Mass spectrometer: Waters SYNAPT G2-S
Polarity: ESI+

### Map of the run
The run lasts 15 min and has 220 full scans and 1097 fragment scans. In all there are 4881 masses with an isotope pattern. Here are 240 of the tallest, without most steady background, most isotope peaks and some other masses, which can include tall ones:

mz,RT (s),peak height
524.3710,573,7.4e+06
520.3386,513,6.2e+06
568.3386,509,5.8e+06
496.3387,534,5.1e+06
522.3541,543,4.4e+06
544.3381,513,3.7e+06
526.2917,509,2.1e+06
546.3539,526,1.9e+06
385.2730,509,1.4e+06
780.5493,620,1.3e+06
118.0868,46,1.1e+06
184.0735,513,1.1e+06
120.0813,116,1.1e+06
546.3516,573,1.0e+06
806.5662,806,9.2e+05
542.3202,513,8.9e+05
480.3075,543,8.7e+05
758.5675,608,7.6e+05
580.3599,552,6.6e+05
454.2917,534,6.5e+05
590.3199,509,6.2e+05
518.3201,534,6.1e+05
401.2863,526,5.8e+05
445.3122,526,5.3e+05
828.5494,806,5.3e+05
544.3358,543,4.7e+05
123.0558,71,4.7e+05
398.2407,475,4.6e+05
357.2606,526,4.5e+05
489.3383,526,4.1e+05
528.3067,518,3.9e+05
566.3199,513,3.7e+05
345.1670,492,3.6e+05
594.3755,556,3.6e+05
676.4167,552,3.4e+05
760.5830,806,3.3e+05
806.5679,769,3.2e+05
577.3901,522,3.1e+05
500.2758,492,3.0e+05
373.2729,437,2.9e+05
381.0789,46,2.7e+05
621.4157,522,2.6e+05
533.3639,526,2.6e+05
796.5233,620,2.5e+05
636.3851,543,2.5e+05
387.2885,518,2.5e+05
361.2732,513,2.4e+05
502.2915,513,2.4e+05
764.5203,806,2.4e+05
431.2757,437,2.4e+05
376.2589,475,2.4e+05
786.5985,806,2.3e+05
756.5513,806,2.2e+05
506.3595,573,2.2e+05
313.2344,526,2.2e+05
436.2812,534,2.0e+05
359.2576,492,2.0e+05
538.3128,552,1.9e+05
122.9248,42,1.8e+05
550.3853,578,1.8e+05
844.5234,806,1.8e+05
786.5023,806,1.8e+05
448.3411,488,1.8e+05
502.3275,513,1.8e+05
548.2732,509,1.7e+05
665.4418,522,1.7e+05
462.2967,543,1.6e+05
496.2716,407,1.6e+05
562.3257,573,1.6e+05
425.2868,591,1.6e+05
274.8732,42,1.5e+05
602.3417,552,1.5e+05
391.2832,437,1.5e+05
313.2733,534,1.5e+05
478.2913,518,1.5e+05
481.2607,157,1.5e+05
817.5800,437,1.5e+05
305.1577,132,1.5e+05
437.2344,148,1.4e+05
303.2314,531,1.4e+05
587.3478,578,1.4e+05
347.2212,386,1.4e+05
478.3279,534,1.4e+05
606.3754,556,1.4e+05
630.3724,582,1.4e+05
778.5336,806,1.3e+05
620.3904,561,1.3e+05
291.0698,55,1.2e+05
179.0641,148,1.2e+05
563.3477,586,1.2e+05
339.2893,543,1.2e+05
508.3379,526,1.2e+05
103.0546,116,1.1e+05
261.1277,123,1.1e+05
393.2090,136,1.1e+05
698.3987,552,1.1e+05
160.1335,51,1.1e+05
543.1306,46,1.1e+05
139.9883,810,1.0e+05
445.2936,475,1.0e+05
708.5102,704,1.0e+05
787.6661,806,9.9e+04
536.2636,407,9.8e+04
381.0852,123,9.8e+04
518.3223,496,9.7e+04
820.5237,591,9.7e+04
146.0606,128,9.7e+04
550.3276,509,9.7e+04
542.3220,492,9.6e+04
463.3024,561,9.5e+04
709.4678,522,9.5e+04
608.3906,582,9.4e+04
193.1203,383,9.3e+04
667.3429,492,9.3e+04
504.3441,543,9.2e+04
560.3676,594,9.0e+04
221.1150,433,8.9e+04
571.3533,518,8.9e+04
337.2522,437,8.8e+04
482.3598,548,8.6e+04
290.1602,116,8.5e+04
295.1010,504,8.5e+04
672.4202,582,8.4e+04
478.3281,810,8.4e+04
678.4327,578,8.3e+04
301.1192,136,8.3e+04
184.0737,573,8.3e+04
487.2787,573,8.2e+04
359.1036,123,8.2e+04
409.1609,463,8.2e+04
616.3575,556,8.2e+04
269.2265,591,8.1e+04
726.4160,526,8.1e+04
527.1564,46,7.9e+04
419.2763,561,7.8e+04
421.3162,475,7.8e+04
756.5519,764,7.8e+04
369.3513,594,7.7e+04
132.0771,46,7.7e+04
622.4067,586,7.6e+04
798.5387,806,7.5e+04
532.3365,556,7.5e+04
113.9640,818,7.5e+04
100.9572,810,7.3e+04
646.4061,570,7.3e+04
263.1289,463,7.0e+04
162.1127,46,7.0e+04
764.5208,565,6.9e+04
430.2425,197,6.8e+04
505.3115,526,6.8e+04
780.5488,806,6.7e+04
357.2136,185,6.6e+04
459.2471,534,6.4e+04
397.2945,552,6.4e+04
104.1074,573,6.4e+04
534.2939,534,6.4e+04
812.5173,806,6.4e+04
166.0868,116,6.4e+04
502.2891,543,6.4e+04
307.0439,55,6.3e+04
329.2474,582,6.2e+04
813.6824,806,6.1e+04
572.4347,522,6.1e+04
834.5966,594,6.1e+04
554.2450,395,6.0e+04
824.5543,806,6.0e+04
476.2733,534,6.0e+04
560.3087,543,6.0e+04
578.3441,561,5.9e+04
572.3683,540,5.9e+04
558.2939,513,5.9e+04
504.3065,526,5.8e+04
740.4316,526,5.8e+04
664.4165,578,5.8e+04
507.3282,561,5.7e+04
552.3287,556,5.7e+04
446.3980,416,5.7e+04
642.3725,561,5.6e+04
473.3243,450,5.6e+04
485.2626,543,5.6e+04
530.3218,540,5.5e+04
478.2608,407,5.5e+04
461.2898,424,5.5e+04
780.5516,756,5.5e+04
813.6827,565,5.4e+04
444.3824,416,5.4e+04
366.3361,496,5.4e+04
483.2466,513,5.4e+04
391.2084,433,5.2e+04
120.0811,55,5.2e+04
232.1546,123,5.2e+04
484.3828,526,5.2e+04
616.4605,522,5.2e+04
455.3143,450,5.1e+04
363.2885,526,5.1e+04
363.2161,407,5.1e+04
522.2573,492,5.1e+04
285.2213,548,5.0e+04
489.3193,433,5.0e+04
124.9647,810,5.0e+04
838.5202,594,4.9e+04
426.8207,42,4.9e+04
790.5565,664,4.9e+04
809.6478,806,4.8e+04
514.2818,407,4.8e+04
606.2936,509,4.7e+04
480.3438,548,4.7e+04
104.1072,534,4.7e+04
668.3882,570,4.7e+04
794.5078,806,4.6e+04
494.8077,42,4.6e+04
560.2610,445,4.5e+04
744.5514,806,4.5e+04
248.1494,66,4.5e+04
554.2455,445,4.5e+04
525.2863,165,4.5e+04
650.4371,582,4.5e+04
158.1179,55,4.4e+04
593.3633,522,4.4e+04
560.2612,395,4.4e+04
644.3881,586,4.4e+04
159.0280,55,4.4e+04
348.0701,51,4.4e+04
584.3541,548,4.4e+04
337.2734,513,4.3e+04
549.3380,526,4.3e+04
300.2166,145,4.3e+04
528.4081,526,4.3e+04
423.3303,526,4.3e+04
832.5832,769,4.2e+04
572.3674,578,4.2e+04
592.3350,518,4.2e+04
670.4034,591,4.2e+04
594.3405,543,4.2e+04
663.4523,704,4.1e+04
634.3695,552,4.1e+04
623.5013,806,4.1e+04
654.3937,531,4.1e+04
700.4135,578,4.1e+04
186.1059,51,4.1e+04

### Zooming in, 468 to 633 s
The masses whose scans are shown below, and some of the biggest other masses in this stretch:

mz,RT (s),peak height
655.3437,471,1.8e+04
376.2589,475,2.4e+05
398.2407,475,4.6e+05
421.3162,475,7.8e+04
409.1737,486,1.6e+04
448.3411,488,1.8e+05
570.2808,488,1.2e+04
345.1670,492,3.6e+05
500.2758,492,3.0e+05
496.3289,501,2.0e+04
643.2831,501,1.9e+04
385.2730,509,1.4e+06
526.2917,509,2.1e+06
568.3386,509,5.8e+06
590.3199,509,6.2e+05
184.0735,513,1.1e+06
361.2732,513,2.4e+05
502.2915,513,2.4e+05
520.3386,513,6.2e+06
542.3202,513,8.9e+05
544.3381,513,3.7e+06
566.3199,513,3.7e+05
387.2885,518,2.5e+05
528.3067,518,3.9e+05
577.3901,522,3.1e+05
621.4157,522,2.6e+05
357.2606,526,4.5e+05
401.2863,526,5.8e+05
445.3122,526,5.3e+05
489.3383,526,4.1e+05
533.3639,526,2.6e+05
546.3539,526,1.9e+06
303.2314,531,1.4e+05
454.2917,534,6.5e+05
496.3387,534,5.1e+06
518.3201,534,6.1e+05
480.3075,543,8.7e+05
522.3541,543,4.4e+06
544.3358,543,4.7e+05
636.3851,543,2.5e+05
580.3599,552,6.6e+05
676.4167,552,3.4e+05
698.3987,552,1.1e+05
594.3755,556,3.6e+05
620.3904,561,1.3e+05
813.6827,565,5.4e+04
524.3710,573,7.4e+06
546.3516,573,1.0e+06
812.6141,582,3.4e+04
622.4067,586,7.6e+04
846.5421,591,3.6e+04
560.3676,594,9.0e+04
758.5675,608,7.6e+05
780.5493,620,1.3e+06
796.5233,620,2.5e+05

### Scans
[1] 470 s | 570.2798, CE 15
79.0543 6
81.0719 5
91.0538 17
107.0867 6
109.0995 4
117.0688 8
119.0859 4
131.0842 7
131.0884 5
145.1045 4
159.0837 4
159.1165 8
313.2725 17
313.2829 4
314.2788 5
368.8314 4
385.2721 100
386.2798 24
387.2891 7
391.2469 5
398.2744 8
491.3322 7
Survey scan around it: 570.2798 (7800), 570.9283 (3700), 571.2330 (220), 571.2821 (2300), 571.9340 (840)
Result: Best ion formula, uncertain: C28H45NO9P+. A better scan would help confirm this.

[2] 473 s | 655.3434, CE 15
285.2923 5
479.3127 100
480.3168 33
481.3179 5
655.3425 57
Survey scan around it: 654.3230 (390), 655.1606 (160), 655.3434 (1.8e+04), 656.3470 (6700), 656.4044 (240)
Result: Losses from the precursor: C6H8O6 to 479.3127.

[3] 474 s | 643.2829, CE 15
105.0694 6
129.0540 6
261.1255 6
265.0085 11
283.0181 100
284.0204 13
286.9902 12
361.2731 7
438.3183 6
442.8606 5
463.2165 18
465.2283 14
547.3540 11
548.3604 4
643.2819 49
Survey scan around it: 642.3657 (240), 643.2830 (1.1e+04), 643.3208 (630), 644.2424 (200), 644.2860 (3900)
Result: Best ion formula, uncertain: C29H49NaO12P+.

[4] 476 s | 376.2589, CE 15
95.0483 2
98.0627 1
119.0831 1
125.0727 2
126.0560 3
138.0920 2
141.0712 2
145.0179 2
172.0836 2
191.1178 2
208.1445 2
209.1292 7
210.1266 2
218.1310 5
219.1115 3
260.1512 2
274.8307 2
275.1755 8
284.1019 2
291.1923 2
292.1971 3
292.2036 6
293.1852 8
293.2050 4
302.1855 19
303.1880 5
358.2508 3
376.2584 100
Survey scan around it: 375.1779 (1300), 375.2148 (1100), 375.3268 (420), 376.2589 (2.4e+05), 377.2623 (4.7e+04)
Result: Best ion formula, uncertain: C21H34N3O3+. A better scan would help confirm this.

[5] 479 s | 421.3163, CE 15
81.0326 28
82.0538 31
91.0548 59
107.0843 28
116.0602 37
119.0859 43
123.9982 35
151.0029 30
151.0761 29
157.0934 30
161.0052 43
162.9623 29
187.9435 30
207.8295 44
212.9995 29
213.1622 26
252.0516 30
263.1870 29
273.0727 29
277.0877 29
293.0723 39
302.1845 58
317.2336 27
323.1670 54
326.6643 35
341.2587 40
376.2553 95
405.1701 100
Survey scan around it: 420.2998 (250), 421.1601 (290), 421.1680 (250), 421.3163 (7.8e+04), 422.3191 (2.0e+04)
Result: Unknown.

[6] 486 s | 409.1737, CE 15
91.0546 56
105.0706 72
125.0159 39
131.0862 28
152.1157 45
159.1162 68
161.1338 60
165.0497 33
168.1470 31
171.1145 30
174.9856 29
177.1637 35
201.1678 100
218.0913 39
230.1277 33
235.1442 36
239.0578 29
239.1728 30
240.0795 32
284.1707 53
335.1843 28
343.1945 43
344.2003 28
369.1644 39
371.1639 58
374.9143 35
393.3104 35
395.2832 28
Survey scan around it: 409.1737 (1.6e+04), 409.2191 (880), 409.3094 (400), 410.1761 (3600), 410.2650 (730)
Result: Not annotated.

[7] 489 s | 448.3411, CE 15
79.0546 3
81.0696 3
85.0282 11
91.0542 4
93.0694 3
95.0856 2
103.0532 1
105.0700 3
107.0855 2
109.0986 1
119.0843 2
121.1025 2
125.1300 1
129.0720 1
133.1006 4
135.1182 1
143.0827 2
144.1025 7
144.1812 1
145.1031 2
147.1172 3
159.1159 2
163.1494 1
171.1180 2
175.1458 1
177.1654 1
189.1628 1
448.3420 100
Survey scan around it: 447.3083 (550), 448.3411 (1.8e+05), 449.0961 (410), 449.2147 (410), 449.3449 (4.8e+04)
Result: The ion is C27H46NO4+. Confidence 0.99. Likely class: Fatty Acyls.
Fragment ions: 79.0546 = C6H7+; 81.0696 = C6H9+; 85.0282 = C4H5O2+; 91.0542 = C7H7+; 93.0694 = C7H9+; 95.0856 = C7H11+; 105.0700 = C8H9+; 107.0855 = C8H11+; 121.1025 = C9H13+; 133.1006 = C10H13+; 135.1182 = C10H15+; 144.1025 = C7H14NO2+; 147.1172 = C11H15+; 163.1494 = C12H19+; 171.1180 = C13H15+; 448.3420 = precursor

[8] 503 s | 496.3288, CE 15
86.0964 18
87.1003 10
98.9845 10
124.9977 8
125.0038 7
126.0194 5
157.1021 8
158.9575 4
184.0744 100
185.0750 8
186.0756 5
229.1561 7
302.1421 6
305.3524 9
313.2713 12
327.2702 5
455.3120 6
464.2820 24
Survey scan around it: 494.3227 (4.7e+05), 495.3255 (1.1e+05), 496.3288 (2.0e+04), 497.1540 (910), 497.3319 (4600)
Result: No annotation.

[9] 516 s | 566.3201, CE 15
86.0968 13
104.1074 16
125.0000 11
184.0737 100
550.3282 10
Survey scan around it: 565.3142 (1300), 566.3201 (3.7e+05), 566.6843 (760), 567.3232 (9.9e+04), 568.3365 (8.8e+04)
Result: The ion is C28H50NNaO7P+. Confidence 0.98. Likely class: Glycerophospholipids. This ion alone may not settle the call.
Fragment ions: 86.0968 = C5H12N+; 104.1074 = C5H14NO+

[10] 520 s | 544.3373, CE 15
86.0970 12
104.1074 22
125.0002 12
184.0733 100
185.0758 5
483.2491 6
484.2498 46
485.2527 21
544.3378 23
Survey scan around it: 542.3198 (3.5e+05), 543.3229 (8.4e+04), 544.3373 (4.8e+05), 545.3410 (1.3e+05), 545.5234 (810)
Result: Tentatively the lipid LPC 20:4 (C28H50NO7P, [M+H]+). A better scan would help confirm this. Confidence 0.55.
Fragment ions: 86.0970 = C5H12N+; 104.1074 = C5H14NO+; 125.0002 = C2H6O4P+; 184.0733 = C5H15NO4P+; 544.3378 = precursor

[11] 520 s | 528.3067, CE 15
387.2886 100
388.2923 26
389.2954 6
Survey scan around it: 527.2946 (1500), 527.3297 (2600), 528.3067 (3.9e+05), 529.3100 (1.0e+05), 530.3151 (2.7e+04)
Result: Fragments are those of a lysophosphatidylethanolamine. Mass fits LPE 22:5, C27H46NO7P, as [M+H]+.

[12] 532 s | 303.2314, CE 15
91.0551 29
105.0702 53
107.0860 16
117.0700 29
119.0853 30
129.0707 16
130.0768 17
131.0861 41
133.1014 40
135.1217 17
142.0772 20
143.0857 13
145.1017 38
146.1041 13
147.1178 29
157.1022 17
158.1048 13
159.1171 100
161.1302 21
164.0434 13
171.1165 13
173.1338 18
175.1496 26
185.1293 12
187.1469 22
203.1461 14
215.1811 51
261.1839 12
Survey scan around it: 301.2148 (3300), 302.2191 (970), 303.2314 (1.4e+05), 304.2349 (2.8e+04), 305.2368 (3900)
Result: The ion is C20H31O2+. Confidence 1.00.
Fragment ions: 91.0551 = C7H7+; 105.0702 = C8H9+; 107.0860 = C8H11+; 117.0700 = C9H9+; 119.0853 = C9H11+; 129.0707 = C10H9+; 131.0861 = C10H11+; 133.1014 = C10H13+; 142.0772 = C11H10+•; 143.0857 = C11H11+; 145.1017 = C11H13+; 147.1178 = C11H15+; 157.1022 = C12H13+; 159.1171 = C12H15+; 171.1165 = C13H15+; 173.1338 = C13H17+; 175.1496 = C13H19+; 215.1811 = C16H23+ (loss of C4H8O2)

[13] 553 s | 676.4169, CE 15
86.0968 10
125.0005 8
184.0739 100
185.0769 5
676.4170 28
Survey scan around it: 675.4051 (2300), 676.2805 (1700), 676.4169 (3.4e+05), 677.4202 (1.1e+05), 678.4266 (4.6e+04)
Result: Likely the lipid PC 26:3;O2 (C34H62NO10P, [M+H]+). Confidence 0.87.
Fragment ions: 86.0968 = C5H12N+; 125.0005 = C2H6O4P+; 184.0739 = C5H15NO4P+; 676.4170 = precursor

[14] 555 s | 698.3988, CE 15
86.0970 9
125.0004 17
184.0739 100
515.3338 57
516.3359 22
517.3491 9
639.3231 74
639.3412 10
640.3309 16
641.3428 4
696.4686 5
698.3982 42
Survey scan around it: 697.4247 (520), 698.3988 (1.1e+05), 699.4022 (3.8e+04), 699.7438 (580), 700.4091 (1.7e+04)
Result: Appears at about the same time as scan 13, and together they fit one molecule, C34H62NO10P, as [M+H]+ there and [M+Na]+ here. That would make the ion C34H62NNaO10P+.

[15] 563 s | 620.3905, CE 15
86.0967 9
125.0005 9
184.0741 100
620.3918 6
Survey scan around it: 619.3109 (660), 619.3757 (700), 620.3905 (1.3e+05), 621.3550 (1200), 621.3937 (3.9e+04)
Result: The ion is C31H59NO9P+. Confidence 0.99. Likely class: Glycerophospholipids.
Fragment ions: 86.0967 = C5H12N+; 125.0005 = C2H6O4P+; 184.0741 = C5H15NO4P+; 620.3918 = precursor

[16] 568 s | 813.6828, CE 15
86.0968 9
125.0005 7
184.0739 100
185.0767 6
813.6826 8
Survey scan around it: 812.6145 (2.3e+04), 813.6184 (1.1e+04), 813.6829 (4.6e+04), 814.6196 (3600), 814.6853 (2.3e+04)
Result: [M+H]+ of SM 42:2;O2, C47H93N2O6P (rule-based lipid annotation).
Fragment ions: 86.0968 = C5H12N+; 125.0005 = C2H6O4P+; 184.0739 = C5H15NO4P+; 813.6826 = precursor

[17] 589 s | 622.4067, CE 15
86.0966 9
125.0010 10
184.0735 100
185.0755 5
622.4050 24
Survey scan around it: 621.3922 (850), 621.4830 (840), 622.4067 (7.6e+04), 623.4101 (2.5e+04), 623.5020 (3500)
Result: Likely formula C31H61NO9P ([M]+, ion C31H61NO9P+). Confidence 0.95. Likely class: Glycerophospholipids.
Fragment ions: 86.0966 = C5H12N+; 125.0010 = C2H6O4P+; 184.0735 = C5H15NO4P+; 622.4050 = precursor

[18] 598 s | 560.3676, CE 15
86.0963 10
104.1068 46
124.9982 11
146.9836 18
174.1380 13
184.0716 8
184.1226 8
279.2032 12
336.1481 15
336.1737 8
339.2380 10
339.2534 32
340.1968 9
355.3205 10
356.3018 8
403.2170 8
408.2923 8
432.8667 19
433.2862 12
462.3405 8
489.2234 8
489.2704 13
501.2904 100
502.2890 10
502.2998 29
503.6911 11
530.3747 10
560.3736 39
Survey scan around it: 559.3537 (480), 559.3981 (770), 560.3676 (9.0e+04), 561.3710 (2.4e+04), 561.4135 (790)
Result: The ion is C27H56NNaO7P+.

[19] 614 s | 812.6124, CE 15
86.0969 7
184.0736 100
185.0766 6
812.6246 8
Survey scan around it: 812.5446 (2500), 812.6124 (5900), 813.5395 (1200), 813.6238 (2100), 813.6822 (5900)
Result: phosphatidylcholine; PC 38:3; C46H86NO8P; [M+H]+. Only the total of carbons and double bonds is known.
Fragment ions: 86.0969 = C5H12N+; 184.0736 = C5H15NO4P+; 812.6246 = precursor

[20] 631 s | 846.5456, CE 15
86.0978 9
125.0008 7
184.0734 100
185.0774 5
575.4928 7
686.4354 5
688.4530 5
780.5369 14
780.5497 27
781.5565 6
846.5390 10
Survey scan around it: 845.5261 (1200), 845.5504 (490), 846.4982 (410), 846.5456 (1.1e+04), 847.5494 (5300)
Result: Best ion formula, uncertain: C44H81NO12P+. A better scan would help confirm this. Confidence 0.76.
Fragment ions: 125.0008 = C2H6O4P+; 184.0734 = C5H15NO4P+

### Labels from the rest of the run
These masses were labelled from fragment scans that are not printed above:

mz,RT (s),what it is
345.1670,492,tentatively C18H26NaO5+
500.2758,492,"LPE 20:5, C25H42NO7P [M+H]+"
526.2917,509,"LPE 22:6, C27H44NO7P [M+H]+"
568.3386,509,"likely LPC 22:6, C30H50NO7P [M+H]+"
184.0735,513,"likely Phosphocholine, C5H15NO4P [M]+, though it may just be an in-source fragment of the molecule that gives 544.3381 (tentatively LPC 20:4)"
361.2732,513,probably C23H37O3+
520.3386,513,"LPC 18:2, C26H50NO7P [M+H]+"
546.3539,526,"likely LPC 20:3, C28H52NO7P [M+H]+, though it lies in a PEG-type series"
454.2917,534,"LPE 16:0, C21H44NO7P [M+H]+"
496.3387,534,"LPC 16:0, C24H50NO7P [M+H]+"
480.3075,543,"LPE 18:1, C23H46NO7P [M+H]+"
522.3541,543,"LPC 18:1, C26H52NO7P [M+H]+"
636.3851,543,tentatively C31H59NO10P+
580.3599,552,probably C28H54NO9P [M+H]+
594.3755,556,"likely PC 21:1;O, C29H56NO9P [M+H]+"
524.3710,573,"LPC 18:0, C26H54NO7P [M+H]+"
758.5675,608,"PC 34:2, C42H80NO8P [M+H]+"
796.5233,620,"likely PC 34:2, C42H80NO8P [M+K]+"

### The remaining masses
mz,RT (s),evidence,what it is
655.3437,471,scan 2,unassigned
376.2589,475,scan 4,tentatively C21H34N3O3+
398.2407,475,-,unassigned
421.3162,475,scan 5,unassigned
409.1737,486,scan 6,unassigned
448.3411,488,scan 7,C27H46NO4+
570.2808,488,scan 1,tentatively C28H45NO9P+
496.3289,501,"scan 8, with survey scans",probably an isotope peak of 494.3228
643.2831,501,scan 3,tentatively C29H49NaO12P+
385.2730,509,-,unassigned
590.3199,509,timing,probably [M+Na]+ of the molecule that gives 568.3386 (likely LPC 22:6)
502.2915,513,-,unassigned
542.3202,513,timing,probably [M+Na]+ of the molecule that gives 520.3386 (LPC 18:2)
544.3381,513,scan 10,"tentatively LPC 20:4, C28H50NO7P [M+H]+"
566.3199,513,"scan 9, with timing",probably [M+Na]+ of the molecule that gives 544.3381 (tentatively LPC 20:4)
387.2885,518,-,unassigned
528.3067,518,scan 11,"LPE 22:5, C27H46NO7P [M+H]+"
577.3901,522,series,"probably a PEG-type polymer or detergent, one of a series 44.026 Da apart in neutral mass"
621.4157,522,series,"probably a PEG-type polymer or detergent, one of a series 44.026 Da apart in neutral mass"
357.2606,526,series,"probably a PEG-type polymer or detergent, one of a series 44.026 Da apart in neutral mass"
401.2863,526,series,"probably a PEG-type polymer or detergent, one of a series 44.026 Da apart in neutral mass"
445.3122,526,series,"probably a PEG-type polymer or detergent, one of a series 44.026 Da apart in neutral mass"
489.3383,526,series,"probably a PEG-type polymer or detergent, one of a series 44.026 Da apart in neutral mass"
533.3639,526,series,"probably a PEG-type polymer or detergent, one of a series 44.026 Da apart in neutral mass"
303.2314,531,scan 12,C20H31O2+
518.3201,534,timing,probably [M+Na]+ of the molecule that gives 496.3387 (LPC 16:0)
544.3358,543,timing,probably [M+Na]+ of the molecule that gives 522.3541 (LPC 18:1)
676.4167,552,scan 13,"likely PC 26:3;O2, C34H62NO10P [M+H]+"
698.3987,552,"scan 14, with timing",probably [M+Na]+ of the molecule that gives 676.4167 (likely PC 26:3;O2)
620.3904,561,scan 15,C31H59NO9P+
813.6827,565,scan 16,"SM 42:2;O2, C47H93N2O6P [M+H]+"
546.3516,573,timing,probably [M+Na]+ of the molecule that gives 524.3710 (LPC 18:0)
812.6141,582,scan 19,"PC 38:3, C46H86NO8P [M+H]+"
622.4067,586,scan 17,probably C31H61NO9P [M]+
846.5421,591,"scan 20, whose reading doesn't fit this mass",unassigned
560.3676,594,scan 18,probably C27H56NNaO7P+
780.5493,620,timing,probably [M+Na]+ of the molecule that gives 796.5233 (likely PC 34:2)

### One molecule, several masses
- At 509 s, 2 masses probably come from one molecule, likely LPC 22:6 (C30H50NO7P): 568.3386 [M+H]+ and 590.3199 [M+Na]+.
- At 513 s, 2 masses probably come from one molecule, LPC 18:2 (C26H50NO7P): 520.3386 [M+H]+ and 542.3202 [M+Na]+.
- At 513 s, 2 masses probably come from one molecule, tentatively LPC 20:4 (C28H50NO7P): 544.3381 [M+H]+ and 566.3199 [M+Na]+.
- At 534 s, 2 masses probably come from one molecule, LPC 16:0 (C24H50NO7P): 496.3387 [M+H]+ and 518.3201 [M+Na]+.
- At 543 s, 2 masses probably come from one molecule, LPC 18:1 (C26H52NO7P): 522.3541 [M+H]+ and 544.3358 [M+Na]+.
- At 552 s, 2 masses probably come from one molecule, likely PC 26:3;O2 (C34H62NO10P): 676.4167 [M+H]+ and 698.3987 [M+Na]+.
- At 573 s, 2 masses probably come from one molecule, LPC 18:0 (C26H54NO7P): 524.3710 [M+H]+ and 546.3516 [M+Na]+.
- At 620 s, 2 masses probably come from one molecule, likely PC 34:2 (C42H80NO8P): 796.5233 [M+K]+ and 780.5493 [M+Na]+.